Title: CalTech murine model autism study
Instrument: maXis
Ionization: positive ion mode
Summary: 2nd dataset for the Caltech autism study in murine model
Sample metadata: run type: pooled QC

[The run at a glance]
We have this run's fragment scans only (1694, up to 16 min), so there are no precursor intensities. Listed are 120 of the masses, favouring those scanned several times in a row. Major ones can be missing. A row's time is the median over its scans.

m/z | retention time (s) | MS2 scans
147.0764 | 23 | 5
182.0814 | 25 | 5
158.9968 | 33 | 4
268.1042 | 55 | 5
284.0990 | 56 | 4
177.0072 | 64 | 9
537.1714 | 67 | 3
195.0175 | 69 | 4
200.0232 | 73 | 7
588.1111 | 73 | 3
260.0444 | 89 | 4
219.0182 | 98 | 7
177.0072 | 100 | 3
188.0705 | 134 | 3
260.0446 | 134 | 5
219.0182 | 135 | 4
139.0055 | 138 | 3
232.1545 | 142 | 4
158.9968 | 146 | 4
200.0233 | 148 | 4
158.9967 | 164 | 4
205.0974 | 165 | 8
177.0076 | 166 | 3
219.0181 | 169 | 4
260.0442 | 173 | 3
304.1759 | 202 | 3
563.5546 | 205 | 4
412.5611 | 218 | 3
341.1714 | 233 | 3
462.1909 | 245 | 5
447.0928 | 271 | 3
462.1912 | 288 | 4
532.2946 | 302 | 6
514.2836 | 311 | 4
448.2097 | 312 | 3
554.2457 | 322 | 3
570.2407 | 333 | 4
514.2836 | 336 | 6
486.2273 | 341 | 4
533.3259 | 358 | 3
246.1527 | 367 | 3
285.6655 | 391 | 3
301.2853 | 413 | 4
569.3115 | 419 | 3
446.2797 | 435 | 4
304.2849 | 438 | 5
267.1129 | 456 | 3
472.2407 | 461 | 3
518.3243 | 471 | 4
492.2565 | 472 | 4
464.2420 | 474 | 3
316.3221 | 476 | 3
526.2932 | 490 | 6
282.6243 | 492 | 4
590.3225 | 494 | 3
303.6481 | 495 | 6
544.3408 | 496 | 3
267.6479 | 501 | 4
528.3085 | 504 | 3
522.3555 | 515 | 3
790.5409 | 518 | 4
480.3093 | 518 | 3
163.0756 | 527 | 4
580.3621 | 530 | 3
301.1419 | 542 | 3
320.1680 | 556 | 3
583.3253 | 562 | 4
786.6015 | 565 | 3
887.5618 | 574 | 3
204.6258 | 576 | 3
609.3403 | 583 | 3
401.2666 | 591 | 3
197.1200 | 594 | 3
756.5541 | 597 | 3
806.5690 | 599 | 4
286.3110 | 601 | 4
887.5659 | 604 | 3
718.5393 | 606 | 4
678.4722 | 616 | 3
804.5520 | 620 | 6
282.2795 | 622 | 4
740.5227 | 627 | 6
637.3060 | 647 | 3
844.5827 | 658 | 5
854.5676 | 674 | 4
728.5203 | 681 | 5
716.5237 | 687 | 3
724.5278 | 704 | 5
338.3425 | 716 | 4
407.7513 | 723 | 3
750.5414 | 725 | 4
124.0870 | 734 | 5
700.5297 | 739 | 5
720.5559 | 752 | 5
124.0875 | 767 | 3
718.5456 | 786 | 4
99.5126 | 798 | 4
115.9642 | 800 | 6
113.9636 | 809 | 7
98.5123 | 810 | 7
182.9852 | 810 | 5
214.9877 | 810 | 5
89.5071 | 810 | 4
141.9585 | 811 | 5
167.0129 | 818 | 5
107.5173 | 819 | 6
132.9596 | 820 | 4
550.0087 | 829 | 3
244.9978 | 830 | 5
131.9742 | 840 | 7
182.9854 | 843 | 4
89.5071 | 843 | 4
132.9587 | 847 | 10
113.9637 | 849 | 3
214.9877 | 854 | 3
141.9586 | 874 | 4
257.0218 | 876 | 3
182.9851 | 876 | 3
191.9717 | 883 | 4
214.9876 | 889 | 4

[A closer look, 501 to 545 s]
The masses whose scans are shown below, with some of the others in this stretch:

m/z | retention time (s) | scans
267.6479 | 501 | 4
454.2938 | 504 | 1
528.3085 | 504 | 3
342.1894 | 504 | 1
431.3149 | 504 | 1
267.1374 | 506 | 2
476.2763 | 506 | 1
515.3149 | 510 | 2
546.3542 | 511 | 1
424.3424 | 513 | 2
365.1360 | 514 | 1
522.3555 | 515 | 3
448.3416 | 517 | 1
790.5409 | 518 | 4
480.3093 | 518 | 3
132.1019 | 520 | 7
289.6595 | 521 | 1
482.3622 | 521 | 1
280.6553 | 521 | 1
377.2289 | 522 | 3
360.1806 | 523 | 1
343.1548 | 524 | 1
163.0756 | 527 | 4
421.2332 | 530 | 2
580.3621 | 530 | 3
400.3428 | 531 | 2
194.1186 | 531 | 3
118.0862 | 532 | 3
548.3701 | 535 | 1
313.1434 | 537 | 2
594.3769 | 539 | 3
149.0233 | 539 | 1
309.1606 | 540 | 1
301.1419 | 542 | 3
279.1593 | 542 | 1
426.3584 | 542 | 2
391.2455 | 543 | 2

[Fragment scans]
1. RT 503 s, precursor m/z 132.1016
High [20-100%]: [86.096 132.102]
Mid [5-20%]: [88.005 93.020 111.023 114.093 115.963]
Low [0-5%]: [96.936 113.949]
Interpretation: Ion C6H14NO2+, likely [M+H]+ of C6H13NO2; structure open. Estimated probability 0.96.
Possible structures (probability): Leucine, CC(C)CC(N)C(=O)O as [M+H]+, p=15% | Isoleucine, CCC(C)C(N)C(=O)O as [M+H]+, p=4% | 3-methyl-3-propan-2-yloxiran-2-one, CC(C)C1(C)OC1=O as [M+NH4]+, p=4% | not listed, p=77%
Peaks: m/z 86.096 C5H12N+ (loss of CH2O2) | m/z 132.102 C6H14NO2+ precursor

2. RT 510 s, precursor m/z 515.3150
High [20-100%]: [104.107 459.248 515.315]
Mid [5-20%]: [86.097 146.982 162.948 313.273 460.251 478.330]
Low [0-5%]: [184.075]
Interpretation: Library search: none. No formula scored well.

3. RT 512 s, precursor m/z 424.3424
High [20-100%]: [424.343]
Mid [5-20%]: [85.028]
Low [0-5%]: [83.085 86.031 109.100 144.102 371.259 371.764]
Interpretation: Composition C25H46NO4+; not identified further. Estimated probability 1.00. Class: Fatty Acyls.
Peaks: m/z 83.085 C6H11+ | m/z 85.028 C4H5O2+ | m/z 144.102 C7H14NO2+ | m/z 424.343 C25H46NO4+ precursor

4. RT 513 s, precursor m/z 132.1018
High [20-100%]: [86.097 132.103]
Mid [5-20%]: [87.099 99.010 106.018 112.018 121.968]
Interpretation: Ion C6H14NO2+, likely [M+H]+ of C6H13NO2; structure open. Estimated probability 0.95.
Possible structures for C6H13NO2 [M+H]+ (probability): Leucine, CC(C)CC(N)C(=O)O, p=29% | Isoleucine, CCC(C)C(N)C(=O)O, p=13% | not listed, p=58%
Peaks: m/z 86.097 C5H12N+ (loss of CH2O2) | m/z 132.103 C6H14NO2+ precursor

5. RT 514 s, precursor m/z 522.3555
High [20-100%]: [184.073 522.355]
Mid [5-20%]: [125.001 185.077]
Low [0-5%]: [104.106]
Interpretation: [M+H]+ of LPC 18:1, C26H52NO7P (rule-based lipid annotation). The chain is known only by its carbons and double bonds.
Peaks: m/z 184.073 C5H15NO4P+ | m/z 522.355 C26H53NO7P+ precursor

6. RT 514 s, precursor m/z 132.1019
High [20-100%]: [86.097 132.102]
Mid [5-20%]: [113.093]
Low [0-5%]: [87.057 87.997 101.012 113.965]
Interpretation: Ion C6H14NO2+, likely [M+H]+ of C6H13NO2; structure open. Estimated probability 0.99.
Possible structures for C6H13NO2 [M+H]+ (probability): Isoleucine, CCC(C)C(N)C(=O)O, p=18% | Leucine, CC(C)CC(N)C(=O)O, p=6% | not listed, p=76%
Peaks: m/z 86.097 C5H12N+ (loss of CH2O2) | m/z 132.102 C6H14NO2+ precursor

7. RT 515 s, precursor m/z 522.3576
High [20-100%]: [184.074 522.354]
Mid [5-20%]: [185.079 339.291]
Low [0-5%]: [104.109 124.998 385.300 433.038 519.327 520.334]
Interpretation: Composition C26H53NO7P+; not identified further. Estimated probability 0.98. Class: Glycerophospholipids. A better scan would help confirm this.
Peaks: m/z 184.074 C5H15NO4P+ | m/z 522.354 C26H53NO7P+ precursor

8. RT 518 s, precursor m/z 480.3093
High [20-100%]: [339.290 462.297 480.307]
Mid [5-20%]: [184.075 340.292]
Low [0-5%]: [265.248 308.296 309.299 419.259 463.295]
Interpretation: Composition C23H47NO7P+; not identified further. Estimated probability 1.00.
Peaks: m/z 308.296 C20H38NO+ | m/z 339.290 C21H39O3+ | m/z 462.297 C23H45NO6P+ (loss of H2O) | m/z 480.307 C23H47NO7P+ precursor

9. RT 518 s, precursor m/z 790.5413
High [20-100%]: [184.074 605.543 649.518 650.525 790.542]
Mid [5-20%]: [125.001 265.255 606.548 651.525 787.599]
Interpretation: Ion formula probably C45H77NO8P+. A better scan would help confirm this. Estimated probability 0.87.
Peaks: m/z 184.074 C5H15NO4P+ | m/z 649.518 C43H69O4+ | m/z 650.525 C39H73NO4P+ | m/z 790.542 C45H77NO8P+ precursor

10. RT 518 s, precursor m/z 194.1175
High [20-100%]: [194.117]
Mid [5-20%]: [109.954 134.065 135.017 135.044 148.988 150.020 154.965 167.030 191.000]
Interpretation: Ion formula probably C11H16NO2+.

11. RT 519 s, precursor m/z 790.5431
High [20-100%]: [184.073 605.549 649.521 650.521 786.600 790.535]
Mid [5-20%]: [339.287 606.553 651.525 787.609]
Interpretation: Ion formula probably C45H77NO8P+. A better scan would help confirm this. Estimated probability 0.83.
Peaks: m/z 184.073 C5H15NO4P+ | m/z 339.287 C21H39O3+ | m/z 605.549 C39H73O4+ | m/z 649.521 C43H69O4+ | m/z 790.535 C45H77NO8P+ precursor

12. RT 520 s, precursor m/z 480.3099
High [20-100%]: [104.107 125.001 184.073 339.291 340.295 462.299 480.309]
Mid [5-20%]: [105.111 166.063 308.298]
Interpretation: Composition C23H47NO7P+; not identified further. Estimated probability 1.00.
Peaks: m/z 104.107 C5H14NO+ | m/z 166.063 C5H13NO3P+ | m/z 184.073 C5H15NO4P+ | m/z 462.299 C23H45NO6P+ (loss of H2O) | m/z 480.309 C23H47NO7P+ precursor

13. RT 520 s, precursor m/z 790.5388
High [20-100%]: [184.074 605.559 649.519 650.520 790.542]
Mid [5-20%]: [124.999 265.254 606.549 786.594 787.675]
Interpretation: Composition C45H77NO8P+; not identified further. A better scan would help confirm this. Estimated probability 0.91.
Peaks: m/z 124.999 C2H6O4P+ | m/z 184.074 C5H15NO4P+ | m/z 649.519 C43H69O4+

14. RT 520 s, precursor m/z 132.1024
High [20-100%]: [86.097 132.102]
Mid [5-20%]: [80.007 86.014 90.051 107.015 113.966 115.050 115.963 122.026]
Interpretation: Tentatively Leucine, CC(C)CC(N)C(=O)O or a related isomer (C6H13NO2, [M+H]+). Estimated probability 0.52. Class: Carboxylic acids and derivatives. A better scan would help confirm this.
Peaks: m/z 86.097 C5H12N+ (loss of CH2O2) | m/z 132.102 C6H14NO2+ precursor

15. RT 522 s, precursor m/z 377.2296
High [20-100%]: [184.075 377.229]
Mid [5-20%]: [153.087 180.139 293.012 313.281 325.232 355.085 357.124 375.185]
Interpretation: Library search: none. No formula scored well.

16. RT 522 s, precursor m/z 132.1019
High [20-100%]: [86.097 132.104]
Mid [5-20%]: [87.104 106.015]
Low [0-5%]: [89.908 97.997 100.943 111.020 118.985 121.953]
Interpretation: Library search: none. Candidate ion formulas, none certain: C6H14NO2+, score 0.38. Losses from the precursor: CH2O2 to 86.097.

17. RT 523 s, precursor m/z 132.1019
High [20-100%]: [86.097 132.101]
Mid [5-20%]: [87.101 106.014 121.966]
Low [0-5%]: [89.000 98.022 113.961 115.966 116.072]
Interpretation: Tentatively Leucine, CC(C)CC(N)C(=O)O or a related isomer (C6H13NO2, [M+H]+). A better scan would help confirm this. Estimated probability 0.60.
Peaks: m/z 86.097 C5H12N+ (loss of CH2O2) | m/z 132.101 C6H14NO2+ precursor

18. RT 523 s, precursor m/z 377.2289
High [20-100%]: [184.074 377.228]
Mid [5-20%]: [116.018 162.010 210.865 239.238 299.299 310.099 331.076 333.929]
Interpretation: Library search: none. Candidate ion formulas, none certain: C17H33N2O7+, score 0.10.

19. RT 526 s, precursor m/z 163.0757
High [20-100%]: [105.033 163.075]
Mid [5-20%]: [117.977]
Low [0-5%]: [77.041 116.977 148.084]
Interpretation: Composition C10H11O2+; not identified further. Possibly formed in the source. Estimated probability 1.00.
Peaks: m/z 105.033 C7H5O+ (loss of C3H6O) | m/z 163.075 C10H11O2+ precursor

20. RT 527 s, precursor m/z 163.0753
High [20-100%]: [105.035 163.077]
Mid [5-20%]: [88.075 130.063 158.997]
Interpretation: Ion formula probably C10H11O2+. Possibly formed in the source.

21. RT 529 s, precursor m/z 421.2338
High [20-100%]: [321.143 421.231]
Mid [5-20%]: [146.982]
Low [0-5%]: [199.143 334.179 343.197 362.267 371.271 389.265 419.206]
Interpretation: [M+Na]+ of C18H39O7P; best candidate, uncertain: Tri(butoxyethyl)phosphate, CCCCOCCOP(=O)(OCCOCCCC)OCCOCCCC. Estimated probability 0.56.
Possible structures for C18H39O7P [M+Na]+ (probability): Tri(butoxyethyl)phosphate, CCCCOCCOP(=O)(OCCOCCCC)OCCOCCCC, p=61% | not listed, p=39%
Peaks: m/z 146.982 C2H5NaO4P+ | m/z 321.143 C12H27NaO6P+ | m/z 421.231 C18H39NaO7P+ precursor

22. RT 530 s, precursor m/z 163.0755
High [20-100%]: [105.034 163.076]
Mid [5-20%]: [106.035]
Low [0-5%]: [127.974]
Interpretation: Ion C10H11O2+, likely [M+H]+ of C10H10O2; structure open. Estimated probability 0.86.
Possible structures for C10H10O2 [M+H]+ (probability): Allyl benzoate, C=CCOC(=O)c1ccccc1, p=33% | Benzoylacetone, CC(=O)CC(=O)c1ccccc1, p=11% | 1-(7-methoxycyclohepta-1,3,4,6-tetraen-1-yl)ethanone, COC1=CC=C=CC=C1C(C)=O, p=5% | not listed, p=51%
Peaks: m/z 105.034 C7H5O+ (loss of C3H6O) | m/z 163.076 C10H11O2+ precursor

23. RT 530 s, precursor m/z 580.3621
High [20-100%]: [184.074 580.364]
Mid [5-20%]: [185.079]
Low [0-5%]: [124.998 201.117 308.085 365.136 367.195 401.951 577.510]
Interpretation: Ion formula probably C28H55NO9P+. Estimated probability 0.80.
Peaks: m/z 184.074 C5H15NO4P+ | m/z 580.364 C28H55NO9P+ precursor

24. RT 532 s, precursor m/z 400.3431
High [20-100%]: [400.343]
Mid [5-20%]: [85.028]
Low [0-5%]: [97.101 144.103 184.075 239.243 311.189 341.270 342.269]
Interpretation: Composition C23H46NO4+; not identified further. Estimated probability 1.00.
Peaks: m/z 85.028 C4H5O2+ | m/z 341.270 C20H37O4+ (loss of C3H9N) | m/z 400.343 C23H46NO4+ precursor

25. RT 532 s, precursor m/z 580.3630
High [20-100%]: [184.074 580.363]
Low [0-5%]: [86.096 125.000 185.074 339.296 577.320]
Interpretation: Ion C28H55NO9P+, likely [M+H]+ of C28H54NO9P; structure open. Estimated probability 0.89.
Peaks: m/z 184.074 C5H15NO4P+ | m/z 580.363 C28H55NO9P+ precursor

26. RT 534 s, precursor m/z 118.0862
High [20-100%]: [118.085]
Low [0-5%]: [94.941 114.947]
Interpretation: Ion formula probably C5H12NO2+.

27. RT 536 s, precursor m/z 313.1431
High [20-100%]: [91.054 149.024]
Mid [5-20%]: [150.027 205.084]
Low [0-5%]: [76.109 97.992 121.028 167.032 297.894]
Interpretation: Tentatively Benzyl butyl phthalate, CCCCOC(=O)c1ccccc1C(=O)OCc1ccccc1 or a related isomer (C19H20O4, [M+H]+). A better scan would help confirm this. Estimated probability 0.52.
Peaks: m/z 91.054 C7H7+ | m/z 149.024 C8H5O3+

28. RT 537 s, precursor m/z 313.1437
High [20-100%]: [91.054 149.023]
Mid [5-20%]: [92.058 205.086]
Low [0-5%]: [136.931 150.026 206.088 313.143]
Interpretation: Composition C19H21O4+; not identified further. Estimated probability 1.00.
Peaks: m/z 91.054 C7H7+ | m/z 149.023 C8H5O3+ | m/z 205.086 C12H13O3+ | m/z 313.143 C19H21O4+ precursor

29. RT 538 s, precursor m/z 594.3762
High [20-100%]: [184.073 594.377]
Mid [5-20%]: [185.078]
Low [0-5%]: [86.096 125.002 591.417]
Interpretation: Tentatively the lipid PC 21:1;O (C29H56NO9P, [M+H]+). Estimated probability 0.53.
Peaks: m/z 184.073 C5H15NO4P+ | m/z 594.377 C29H57NO9P+ precursor

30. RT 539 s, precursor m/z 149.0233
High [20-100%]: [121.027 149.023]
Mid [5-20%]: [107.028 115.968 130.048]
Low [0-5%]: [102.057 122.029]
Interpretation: Ion formula probably C8H5O3+.

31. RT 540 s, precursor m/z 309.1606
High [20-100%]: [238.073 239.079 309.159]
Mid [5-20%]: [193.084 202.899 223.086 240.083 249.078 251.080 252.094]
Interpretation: Ion C19H21N2O2+, likely [M+H]+ of C19H20N2O2; structure open. A better scan would help confirm this. Estimated probability 0.85.
Possible structures for C19H20N2O2 [M+H]+ (probability): CC(C)CCOc1ccc(-c2cnc(-c3cccnc3)o2)cc1 (in silico), p=6% | 1-amino-4-(pentylamino)anthracene-9,10-dione, CCCCCNc1ccc(N)c2c1C(=O)c1ccccc1C2=O, p=5% | not listed, p=89%
Peaks: m/z 223.086 C14H11N2O+ (loss of C5H10O) | m/z 238.073 C14H10N2O2+• | m/z 309.159 C19H21N2O2+ precursor

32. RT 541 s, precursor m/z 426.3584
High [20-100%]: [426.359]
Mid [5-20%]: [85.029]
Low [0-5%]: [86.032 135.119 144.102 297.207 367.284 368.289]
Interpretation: CAR 18:1, C25H47NO4, [M+H]+; acylcarnitine by its class-specific fragments.
Peaks: m/z 85.029 C4H5O2+ | m/z 144.102 C7H14NO2+ | m/z 297.207 C17H29O4+ | m/z 367.284 C22H39O4+ (loss of C3H9N) | m/z 426.359 C25H48NO4+ precursor

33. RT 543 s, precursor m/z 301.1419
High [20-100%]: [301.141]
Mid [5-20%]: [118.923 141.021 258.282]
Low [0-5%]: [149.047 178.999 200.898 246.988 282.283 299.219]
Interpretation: Ion formula probably C16H22NaO4+. Another ion of the same compound would help confirm this.

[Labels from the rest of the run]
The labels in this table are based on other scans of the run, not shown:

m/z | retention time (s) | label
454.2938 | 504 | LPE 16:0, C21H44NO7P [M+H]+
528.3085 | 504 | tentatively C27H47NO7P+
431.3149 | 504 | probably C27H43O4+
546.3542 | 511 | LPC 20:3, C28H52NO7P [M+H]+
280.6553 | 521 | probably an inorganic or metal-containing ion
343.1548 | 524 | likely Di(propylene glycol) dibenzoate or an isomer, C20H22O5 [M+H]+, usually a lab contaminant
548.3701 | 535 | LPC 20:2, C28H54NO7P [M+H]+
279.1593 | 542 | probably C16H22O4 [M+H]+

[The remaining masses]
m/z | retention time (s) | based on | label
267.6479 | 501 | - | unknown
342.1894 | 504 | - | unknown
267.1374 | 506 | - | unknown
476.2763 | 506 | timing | probably [M+Na]+ of the molecule that gives 454.2938 (LPE 16:0)
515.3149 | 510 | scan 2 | unknown
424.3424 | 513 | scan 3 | C25H46NO4+
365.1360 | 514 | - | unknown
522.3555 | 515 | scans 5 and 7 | LPC 18:1, C26H52NO7P [M+H]+
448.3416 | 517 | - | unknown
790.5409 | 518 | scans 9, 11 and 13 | tentatively C45H77NO8P+
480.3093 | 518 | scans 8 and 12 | C23H47NO7P+
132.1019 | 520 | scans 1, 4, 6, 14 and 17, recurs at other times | tentatively Leucine or an isomer, C6H13NO2 [M+H]+ (perhaps background, or a peak's tail)
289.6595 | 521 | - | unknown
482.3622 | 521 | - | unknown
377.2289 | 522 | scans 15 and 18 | unknown
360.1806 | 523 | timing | probably [M+NH4]+ of the molecule that gives 343.1548 (likely Di(propylene glycol) dibenzoate or an isomer), usually a lab contaminant
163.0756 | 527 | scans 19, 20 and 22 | probably C10H10O2 [M+H]+
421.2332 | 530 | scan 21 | tentatively Tri(butoxyethyl)phosphate, C18H39O7P [M+Na]+, usually a lab contaminant
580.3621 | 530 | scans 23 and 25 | probably C28H54NO9P [M+H]+
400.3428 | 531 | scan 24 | C23H46NO4+
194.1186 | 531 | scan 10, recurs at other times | tentatively C11H16NO2+ (perhaps background, or a peak's tail)
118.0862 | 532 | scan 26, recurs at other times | tentatively C5H12NO2+ (perhaps background, or a peak's tail)
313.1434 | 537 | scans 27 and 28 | tentatively Benzyl butyl phthalate or an isomer, C19H20O4 [M+H]+, usually a lab contaminant
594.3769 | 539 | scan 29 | tentatively PC 21:1;O, C29H56NO9P [M+H]+
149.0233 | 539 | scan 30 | tentatively C8H5O3+
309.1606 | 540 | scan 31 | probably C19H20N2O2 [M+H]+
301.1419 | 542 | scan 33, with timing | probably [M+Na]+ of the molecule that gives 279.1593 (C16H22O4)
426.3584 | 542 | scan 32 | CAR 18:1, C25H47NO4 [M+H]+
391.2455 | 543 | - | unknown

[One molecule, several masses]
- At 504 s, 2 masses probably come from one molecule, LPE 16:0 (C21H44NO7P): 454.2938 [M+H]+ and 476.2763 [M+Na]+.
- At 524 s, 2 masses probably come from one molecule, likely Di(propylene glycol) dibenzoate or an isomer (C20H22O5), usually a lab contaminant: 343.1548 [M+H]+ and 360.1806 [M+NH4]+.
- At 542 s, 2 masses probably come from one molecule, C16H22O4: 279.1593 [M+H]+ and 301.1419 [M+Na]+.